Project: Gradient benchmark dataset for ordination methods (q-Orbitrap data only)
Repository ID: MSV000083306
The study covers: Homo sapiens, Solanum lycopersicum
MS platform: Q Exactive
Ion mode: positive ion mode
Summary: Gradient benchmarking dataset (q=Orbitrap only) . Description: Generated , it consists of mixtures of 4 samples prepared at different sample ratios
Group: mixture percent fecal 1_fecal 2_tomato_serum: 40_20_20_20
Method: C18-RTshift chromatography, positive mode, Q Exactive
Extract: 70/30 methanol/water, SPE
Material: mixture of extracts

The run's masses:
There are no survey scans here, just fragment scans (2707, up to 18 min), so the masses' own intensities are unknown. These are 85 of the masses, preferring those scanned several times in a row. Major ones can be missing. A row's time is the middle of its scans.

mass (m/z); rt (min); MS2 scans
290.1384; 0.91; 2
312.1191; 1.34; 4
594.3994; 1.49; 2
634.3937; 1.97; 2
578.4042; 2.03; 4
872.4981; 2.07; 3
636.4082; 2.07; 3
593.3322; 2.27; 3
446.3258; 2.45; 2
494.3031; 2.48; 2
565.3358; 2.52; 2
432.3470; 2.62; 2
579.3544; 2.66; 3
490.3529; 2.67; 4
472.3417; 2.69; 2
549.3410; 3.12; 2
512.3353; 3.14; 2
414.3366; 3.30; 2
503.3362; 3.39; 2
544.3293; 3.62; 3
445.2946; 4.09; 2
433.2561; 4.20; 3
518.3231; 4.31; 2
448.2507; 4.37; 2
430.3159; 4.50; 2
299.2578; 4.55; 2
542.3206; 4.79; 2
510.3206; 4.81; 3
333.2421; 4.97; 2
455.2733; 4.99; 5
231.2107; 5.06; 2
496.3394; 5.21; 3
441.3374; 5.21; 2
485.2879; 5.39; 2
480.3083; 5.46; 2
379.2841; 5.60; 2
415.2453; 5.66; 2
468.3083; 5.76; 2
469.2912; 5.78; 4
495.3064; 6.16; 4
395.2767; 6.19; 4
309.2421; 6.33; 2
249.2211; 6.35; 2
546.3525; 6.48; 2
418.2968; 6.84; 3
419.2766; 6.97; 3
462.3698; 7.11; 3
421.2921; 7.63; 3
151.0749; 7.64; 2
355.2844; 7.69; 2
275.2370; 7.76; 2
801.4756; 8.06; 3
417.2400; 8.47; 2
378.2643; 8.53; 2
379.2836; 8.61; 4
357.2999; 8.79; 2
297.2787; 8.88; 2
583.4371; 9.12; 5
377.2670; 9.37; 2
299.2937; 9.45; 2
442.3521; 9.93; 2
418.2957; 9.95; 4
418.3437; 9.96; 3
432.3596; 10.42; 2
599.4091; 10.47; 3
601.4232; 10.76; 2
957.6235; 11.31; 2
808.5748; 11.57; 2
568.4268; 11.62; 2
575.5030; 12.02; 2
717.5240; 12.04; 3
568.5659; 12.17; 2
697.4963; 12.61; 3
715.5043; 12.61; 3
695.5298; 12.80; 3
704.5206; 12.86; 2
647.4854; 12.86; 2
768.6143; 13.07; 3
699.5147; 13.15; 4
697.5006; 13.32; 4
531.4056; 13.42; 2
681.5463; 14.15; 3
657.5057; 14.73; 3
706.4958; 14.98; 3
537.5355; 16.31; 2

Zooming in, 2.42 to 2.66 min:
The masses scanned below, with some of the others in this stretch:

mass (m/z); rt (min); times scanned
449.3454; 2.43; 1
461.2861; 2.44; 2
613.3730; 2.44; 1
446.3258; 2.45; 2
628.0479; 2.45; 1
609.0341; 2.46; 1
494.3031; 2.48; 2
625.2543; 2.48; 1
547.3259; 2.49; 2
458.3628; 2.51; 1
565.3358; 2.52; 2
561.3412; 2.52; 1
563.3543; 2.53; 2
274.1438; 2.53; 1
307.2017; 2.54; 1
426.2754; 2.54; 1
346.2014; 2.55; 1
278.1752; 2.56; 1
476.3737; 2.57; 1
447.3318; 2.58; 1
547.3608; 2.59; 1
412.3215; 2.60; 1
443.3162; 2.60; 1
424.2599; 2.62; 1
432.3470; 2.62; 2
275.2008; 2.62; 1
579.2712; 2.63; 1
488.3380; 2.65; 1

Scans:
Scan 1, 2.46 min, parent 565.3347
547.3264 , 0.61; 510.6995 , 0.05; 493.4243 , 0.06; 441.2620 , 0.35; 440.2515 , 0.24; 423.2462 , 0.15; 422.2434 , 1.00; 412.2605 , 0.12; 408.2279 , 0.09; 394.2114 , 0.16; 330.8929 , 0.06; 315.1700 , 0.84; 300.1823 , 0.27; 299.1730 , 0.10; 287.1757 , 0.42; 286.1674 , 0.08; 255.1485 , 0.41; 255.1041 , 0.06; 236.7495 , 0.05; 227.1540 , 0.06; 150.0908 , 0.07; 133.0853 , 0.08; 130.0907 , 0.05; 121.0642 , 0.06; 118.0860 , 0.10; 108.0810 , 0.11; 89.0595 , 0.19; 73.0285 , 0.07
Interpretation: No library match. No formula scored well. Low-mass fragments fit 150.0908 C9H12NO+, 118.0860 C5H12NO2+, 108.0810 C7H10N+, 89.0595 C4H9O2+, 73.0285 C3H5O2+. Commonly read as 89.0595 (polyethylene glycol unit), though other structures fit.

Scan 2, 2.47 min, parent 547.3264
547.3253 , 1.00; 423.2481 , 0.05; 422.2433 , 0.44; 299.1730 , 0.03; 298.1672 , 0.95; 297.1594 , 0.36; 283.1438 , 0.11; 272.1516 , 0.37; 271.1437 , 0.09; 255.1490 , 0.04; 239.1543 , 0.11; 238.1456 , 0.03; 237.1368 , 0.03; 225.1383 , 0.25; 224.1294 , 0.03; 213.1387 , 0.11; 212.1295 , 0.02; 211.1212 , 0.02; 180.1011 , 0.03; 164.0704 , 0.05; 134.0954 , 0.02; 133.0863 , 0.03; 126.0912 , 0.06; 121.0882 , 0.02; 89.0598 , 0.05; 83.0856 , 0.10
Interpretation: Best ion formula, uncertain: C32H43N4O4+. A better scan would help confirm this. Estimated probability 0.63.
Peak assignments: 83.0856 C6H11+ | 126.0912 C7H12NO+ | 164.0704 C9H10NO2+ | 213.1387 C14H17N2+ | 225.1383 C15H17N2+ | 239.1543 C16H19N2+ | 255.1490 C16H19N2O+ | 271.1437 C16H19N2O2+ | 272.1516 C16H20N2O2+• | 283.1438 C17H19N2O2+ | 297.1594 C18H21N2O2+ | 298.1672 C18H22N2O2+• | 422.2433 C25H32N3O3+ | 547.3253 C32H43N4O4+ (precursor)

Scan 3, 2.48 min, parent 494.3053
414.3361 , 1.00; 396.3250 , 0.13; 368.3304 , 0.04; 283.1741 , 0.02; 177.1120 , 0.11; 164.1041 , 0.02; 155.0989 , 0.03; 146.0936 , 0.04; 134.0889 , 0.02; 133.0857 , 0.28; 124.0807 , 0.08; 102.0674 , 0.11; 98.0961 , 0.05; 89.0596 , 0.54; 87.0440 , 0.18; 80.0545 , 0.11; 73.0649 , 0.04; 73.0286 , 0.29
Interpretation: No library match. No formula scored well. Low-mass fragments fit 89.0596 C4H9O2+, 87.0440 C4H7O2+, 73.0286 C3H5O2+. Commonly read as 89.0596 (polyethylene glycol unit), though other structures fit.

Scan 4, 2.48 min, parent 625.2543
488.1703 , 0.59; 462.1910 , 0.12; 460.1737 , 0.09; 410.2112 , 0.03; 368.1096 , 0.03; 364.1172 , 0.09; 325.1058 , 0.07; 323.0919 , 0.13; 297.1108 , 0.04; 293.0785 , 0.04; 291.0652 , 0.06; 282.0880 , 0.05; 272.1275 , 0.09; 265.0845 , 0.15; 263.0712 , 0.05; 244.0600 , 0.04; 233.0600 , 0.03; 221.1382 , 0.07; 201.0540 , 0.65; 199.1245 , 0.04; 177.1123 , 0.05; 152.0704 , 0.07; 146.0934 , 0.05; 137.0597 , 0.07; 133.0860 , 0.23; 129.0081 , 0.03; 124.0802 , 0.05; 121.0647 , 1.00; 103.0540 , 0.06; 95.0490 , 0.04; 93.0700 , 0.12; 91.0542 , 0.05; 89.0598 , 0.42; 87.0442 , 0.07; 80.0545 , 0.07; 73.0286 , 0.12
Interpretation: C36H37N2O8+; most likely C36H36N2O8 as [M+H]+. No structure assigned. Estimated probability 0.94.
Peak assignments: 73.0286 C3H5O2+ | 87.0442 C4H7O2+ | 91.0542 C7H7+ | 93.0700 C7H9+ | 95.0490 C6H7O+ | 103.0540 C8H7+ | 121.0647 C8H9O+ | 137.0597 C8H9O2+ | 152.0704 C8H10NO2+ | 201.0540 C12H9O3+ | 272.1275 C16H18NO3+ | 291.0652 C18H11O4+ | 297.1108 C18H17O4+ | 323.0919 C19H15O5+ | 325.1058 C19H17O5+ | 364.1172 C21H18NO5+ | 460.1737 C27H26NO6+ | 462.1910 C27H28NO6+ | 488.1703 C28H26NO7+
Candidates for C36H36N2O8 [M+H]+, with the chance of each: Cannabisin D, COc1cc(C2c3cc(O)c(OC)cc3C=C(C(=O)NCCc3ccc(O)cc3)C2C(=O)NCCc2ccc(O)cc2)ccc1O, p=0.10 | Grossamide or its isomer, COc1cc(C2Oc3c(OC)cc(C=CC(=O)NCCc4ccc(O)cc4)cc3C2C(=O)NCCc2ccc(O)cc2)ccc1O, p=0.09 | Heliotropamide, COc1cc(C=C2C(=O)N(CCc3ccc(O)cc3)C(c3ccc(O)c(OC)c3)C2C(=O)NCCc2ccc(O)cc2)ccc1O, p=0.05 | COc1cc(C=C(C(=O)NCCc2ccc(O)cc2)C(=Cc2ccc(O)c(OC)c2)C(=O)NCCc2ccc(O)cc2)ccc1O, p=0.05 | COc1cc(C2c3cc(O)c(OC)cc3C(=CC(=O)NCCc3ccc(O)cc3)C2C(=O)NCCc2ccc(O)cc2)ccc1O, p=0.05 | not listed, p=0.66

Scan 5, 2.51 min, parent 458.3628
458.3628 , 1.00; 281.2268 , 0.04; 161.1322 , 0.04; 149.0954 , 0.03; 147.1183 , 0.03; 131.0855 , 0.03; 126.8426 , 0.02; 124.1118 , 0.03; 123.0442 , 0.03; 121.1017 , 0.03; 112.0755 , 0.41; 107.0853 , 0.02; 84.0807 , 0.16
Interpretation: Ion formula C29H48NO3+; adduct and structure open. Estimated probability 0.99.
Peak assignments: 84.0807 C5H10N+ | 107.0853 C8H11+ | 112.0755 C6H10NO+ | 123.0442 C7H7O2+ | 124.1118 C8H14N+ | 131.0855 C10H11+ | 149.0954 C10H13O+ | 161.1322 C12H17+ | 281.2268 C21H29+ | 458.3628 C29H48NO3+ (precursor)

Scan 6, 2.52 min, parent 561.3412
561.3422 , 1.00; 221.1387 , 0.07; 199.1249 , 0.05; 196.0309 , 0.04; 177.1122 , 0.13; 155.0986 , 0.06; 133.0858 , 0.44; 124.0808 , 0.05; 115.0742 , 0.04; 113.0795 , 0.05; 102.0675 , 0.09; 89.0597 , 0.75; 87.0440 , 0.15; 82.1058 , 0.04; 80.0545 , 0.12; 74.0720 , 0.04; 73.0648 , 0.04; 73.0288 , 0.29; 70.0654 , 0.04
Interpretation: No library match. No formula scored well. Low-mass fragments fit 89.0597 C4H9O2+, 87.0440 C4H7O2+, 73.0288 C3H5O2+, 70.0654 C4H8N+. Commonly read as 89.0597 (polyethylene glycol unit), though other structures fit.

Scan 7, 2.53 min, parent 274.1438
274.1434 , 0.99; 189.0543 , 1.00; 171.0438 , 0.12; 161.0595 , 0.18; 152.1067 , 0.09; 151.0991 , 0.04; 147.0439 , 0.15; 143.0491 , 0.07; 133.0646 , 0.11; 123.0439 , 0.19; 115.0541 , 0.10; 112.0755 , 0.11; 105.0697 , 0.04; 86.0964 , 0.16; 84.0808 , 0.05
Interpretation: [M+H]+ of C16H19NO3; a weak lead is O=C(C=CC=Cc1ccc(O)c(O)c1)N1CCCCC1 or something close to it. Estimated probability 0.51.
Peak assignments: 84.0808 C5H10N+ | 86.0964 C5H12N+ | 112.0755 C6H10NO+ | 115.0541 C9H7+ | 123.0439 C7H7O2+ | 133.0646 C9H9O+ | 143.0491 C10H7O+ | 147.0439 C9H7O2+ | 152.1067 C9H14NO+ | 161.0595 C10H9O2+ | 171.0438 C11H7O2+ | 189.0543 C11H9O3+ (C5H11N lost) | 274.1434 C16H20NO3+ (precursor)
Candidates for C16H19NO3 [M+H]+, with the chance of each: O=C(C=CC=Cc1ccc(O)c(O)c1)N1CCCCC1, p=0.38 | O=C(C=CC=Cc1cccc(O)c1O)N1CCCCC1 (in silico), p=0.03 | not listed, p=0.59

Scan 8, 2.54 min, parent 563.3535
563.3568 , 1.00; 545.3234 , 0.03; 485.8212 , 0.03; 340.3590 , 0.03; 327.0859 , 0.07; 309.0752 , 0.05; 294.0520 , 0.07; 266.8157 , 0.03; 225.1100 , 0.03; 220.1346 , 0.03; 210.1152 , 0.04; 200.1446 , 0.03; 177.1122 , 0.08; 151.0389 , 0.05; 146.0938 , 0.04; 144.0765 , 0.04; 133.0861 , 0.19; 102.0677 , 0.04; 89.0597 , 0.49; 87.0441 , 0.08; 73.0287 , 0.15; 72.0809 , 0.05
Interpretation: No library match. Ranked ion formulas (unconfirmed): C27H51N2O10+ 0.35. Low-mass fragments fit 144.0765 C5H10N3O2+, 89.0597 C4H9O2+, 87.0441 C4H7O2+, 73.0287 C3H5O2+, 72.0809 C4H10N+. Commonly read as 89.0597 (polyethylene glycol unit), though other structures fit.

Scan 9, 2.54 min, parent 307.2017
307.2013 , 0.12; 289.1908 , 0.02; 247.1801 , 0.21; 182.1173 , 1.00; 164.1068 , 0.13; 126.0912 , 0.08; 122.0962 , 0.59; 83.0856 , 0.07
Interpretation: Best ion formula, uncertain: C17H27N2O3+. Estimated probability 0.51.
Peak assignments: 83.0856 C6H11+ | 122.0962 C8H12N+ | 126.0912 C7H12NO+ | 164.1068 C10H14NO+ | 182.1173 C10H16NO2+ | 247.1801 C15H23N2O+ (C2H4O2 lost) | 307.2013 C17H27N2O3+ (precursor)

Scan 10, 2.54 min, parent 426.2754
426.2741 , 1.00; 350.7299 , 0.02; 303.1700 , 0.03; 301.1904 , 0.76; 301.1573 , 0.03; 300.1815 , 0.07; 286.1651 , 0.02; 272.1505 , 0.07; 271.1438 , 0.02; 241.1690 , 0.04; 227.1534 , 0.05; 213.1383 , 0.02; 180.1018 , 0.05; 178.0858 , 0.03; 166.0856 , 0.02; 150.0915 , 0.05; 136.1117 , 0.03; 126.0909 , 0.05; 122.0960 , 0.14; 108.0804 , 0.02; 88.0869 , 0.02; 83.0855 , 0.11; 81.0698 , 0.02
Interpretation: Best ion formula, uncertain: C25H36N3O3+. Estimated probability 0.69.
Peak assignments: 83.0855 C6H11+ | 122.0960 C8H12N+ | 126.0909 C7H12NO+ | 150.0915 C9H12NO+ | 180.1018 C10H14NO2+ | 227.1534 C15H19N2+ | 241.1690 C16H21N2+ | 301.1904 C18H25N2O2+ | 426.2741 C25H36N3O3+ (precursor)

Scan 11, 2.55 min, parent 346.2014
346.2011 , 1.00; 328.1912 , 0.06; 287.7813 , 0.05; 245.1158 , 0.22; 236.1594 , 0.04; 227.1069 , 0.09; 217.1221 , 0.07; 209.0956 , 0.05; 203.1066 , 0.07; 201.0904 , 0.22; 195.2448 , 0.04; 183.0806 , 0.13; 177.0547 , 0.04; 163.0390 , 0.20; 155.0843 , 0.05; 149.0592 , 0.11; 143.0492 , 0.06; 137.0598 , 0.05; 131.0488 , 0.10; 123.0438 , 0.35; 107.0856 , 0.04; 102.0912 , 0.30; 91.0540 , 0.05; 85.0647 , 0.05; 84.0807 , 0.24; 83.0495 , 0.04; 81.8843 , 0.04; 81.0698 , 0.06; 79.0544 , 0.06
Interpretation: Ion formula C20H28NO4+; adduct and structure open. Estimated probability 0.97.
Peak assignments: 79.0544 C6H7+ | 81.0698 C6H9+ | 83.0495 C5H7O+ | 84.0807 C5H10N+ | 85.0647 C5H9O+ | 91.0540 C7H7+ | 102.0912 C5H12NO+ | 107.0856 C8H11+ | 123.0438 C7H7O2+ | 131.0488 C9H7O+ | 137.0598 C8H9O2+ | 143.0492 C10H7O+ | 149.0592 C9H9O2+ | 163.0390 C9H7O3+ | 177.0547 C10H9O3+ | 183.0806 C13H11O+ | 201.0904 C13H13O2+ | 203.1066 C13H15O2+ | 217.1221 C14H17O2+ | 227.1069 C15H15O2+ | 328.1912 C20H26NO3+ (H2O lost) | 346.2011 C20H28NO4+ (precursor)

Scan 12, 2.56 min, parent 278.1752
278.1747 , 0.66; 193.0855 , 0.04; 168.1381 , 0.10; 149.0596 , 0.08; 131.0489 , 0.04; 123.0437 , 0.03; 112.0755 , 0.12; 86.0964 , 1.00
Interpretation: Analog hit: Tetrahydropiperine | O=C(CCCCc1ccc2c(c1)OCO2)N1CCCCC1 | [M+H]+ | delta -12.0000 | -C. That gives C16H23NO3 ([M+H]+). Treat the relationship as a lead only.
Peak assignments: 86.0964 C5H12N+ | 112.0755 C6H10NO+ | 123.0437 C7H7O2+ | 131.0489 C9H7O+ | 149.0596 C9H9O2+ | 168.1381 C10H18NO+ | 193.0855 C11H13O3+ (C5H11N lost) | 278.1747 C16H24NO3+ (precursor)

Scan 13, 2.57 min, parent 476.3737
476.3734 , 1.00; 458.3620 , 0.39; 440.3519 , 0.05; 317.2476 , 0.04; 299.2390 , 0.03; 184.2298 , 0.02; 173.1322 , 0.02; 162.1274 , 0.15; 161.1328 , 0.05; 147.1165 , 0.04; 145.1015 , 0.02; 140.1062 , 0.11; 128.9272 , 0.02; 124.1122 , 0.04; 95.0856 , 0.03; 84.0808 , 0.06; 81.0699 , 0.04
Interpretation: Ion formula C29H50NO4+; adduct and structure open. Estimated probability 0.98. Likely class: Steroids and steroid derivatives.
Peak assignments: 81.0699 C6H9+ | 84.0808 C5H10N+ | 95.0856 C7H11+ | 124.1122 C8H14N+ | 140.1062 C8H14NO+ | 145.1015 C11H13+ | 147.1165 C11H15+ | 161.1328 C12H17+ | 162.1274 C11H16N+ | 173.1322 C13H17+ | 317.2476 C21H33O2+ | 440.3519 C29H46NO2+ (2 H2O lost) | 458.3620 C29H48NO3+ (H2O lost) | 476.3734 C29H50NO4+ (precursor)

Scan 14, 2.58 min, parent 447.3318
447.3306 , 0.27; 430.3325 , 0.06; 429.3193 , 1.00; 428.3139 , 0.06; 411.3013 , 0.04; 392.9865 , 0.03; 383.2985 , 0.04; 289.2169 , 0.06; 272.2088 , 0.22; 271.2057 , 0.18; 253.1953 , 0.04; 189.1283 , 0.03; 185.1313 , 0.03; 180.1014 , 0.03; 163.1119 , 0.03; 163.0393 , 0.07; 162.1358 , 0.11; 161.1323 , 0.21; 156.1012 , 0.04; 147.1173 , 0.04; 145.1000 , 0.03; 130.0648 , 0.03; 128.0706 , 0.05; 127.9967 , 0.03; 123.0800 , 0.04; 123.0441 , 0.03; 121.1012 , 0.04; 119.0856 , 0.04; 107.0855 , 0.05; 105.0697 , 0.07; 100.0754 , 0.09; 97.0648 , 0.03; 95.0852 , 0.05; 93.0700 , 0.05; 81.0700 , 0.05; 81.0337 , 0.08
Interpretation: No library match. Ranked ion formulas (unconfirmed): C24H47O7+ 0.88. If right, neutral C24H46O7, [M+H]+. Under C24H47O7+: peaks explained: 429.3193 C24H45O6+, 163.0393 C9H7O3+, 161.1323 C12H17+, 147.1173 C11H15+, 119.0856 C9H11+, 107.0855 C8H11+, 105.0697 C8H9+, 95.0852 C7H11+, 93.0700 C7H9+, 81.0700 C6H9+, 81.0337 C5H5O+.

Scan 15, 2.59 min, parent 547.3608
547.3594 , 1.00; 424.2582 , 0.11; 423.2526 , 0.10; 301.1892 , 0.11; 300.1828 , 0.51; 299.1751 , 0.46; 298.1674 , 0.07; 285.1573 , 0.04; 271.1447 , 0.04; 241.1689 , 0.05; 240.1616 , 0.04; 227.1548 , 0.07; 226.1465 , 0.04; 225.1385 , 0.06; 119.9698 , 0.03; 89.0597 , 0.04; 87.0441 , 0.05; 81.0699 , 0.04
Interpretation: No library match. No formula scored well. Low-mass fragments fit 89.0597 C4H9O2+, 87.0441 C4H7O2+, 81.0699 C6H9+.

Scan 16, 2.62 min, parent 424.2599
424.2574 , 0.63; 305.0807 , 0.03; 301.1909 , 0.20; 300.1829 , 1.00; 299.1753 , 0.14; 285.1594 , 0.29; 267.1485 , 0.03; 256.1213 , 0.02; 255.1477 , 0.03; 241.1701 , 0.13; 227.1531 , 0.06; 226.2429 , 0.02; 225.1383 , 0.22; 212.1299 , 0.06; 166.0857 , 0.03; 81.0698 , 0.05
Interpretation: Best ion formula, uncertain: C25H34N3O3+. May be an in-source fragment. Estimated probability 0.69.
Peak assignments: 81.0698 C6H9+ | 225.1383 C15H17N2+ | 227.1531 C15H19N2+ | 241.1701 C16H21N2+ | 285.1594 C17H21N2O2+ | 299.1753 C18H23N2O2+ | 300.1829 C18H24N2O2+• | 301.1909 C18H25N2O2+ | 424.2574 C25H34N3O3+ (precursor)

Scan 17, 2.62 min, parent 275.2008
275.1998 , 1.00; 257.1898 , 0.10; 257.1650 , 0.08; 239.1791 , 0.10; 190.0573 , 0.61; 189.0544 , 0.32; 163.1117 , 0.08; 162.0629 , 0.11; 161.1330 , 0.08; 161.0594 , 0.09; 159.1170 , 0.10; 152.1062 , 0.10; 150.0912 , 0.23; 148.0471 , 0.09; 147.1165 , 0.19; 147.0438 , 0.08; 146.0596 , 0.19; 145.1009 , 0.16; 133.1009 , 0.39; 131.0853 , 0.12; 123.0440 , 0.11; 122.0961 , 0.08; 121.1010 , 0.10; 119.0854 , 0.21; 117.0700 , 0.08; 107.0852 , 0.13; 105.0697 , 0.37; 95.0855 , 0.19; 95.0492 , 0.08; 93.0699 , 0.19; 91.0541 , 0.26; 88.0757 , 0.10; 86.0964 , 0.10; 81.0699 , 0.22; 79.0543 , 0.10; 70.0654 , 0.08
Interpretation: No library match. No formula scored well. Neutral losses: H2O to 257.1898, 2 H2O to 239.1791. Low-mass fragments fit 163.1117 C11H15O+, 159.1170 C12H15+, 147.1165 C11H15+, 145.1009 C11H13+, 131.0853 C10H11+, 123.0440 C7H7O2+, 119.0854 C9H11+, 117.0700 C9H9+, 107.0852 C8H11+, 105.0697 C8H9+, 95.0855 C7H11+, 95.0492 C6H7O+, 93.0699 C7H9+, 91.0541 C7H7+, 86.0964 C5H12N+, 81.0699 C6H9+, 79.0543 C6H7+, 70.0654 C4H8N+. Commonly read as 91.0541 (benzyl or tropylium), 86.0964 (leucine or isoleucine immonium), though other structures fit.

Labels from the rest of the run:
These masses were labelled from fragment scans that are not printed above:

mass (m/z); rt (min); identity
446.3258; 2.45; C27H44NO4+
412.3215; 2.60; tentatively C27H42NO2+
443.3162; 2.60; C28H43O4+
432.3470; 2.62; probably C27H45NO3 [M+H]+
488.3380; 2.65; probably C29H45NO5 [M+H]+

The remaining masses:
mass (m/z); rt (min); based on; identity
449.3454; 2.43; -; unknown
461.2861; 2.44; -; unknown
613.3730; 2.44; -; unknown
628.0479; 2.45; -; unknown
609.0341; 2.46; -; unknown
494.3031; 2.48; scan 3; unknown
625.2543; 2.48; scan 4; probably C36H36N2O8 [M+H]+
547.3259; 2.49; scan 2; tentatively C32H43N4O4+
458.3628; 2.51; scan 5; C29H48NO3+
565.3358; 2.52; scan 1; unknown
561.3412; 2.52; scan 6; unknown
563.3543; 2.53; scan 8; unknown
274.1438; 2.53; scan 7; tentatively O=C(C=CC=Cc1ccc(O)c(O)c1)N1CCCCC1 or an isomer, C16H19NO3 [M+H]+
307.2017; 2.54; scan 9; tentatively C17H27N2O3+
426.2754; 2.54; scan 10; tentatively C25H36N3O3+
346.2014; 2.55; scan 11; C20H28NO4+
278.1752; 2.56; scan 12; probably C16H23NO3 [M+H]+
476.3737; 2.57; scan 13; C29H50NO4+
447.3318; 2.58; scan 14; unknown
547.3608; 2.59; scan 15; unknown
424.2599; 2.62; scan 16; tentatively C25H34N3O3+
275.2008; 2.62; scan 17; unknown
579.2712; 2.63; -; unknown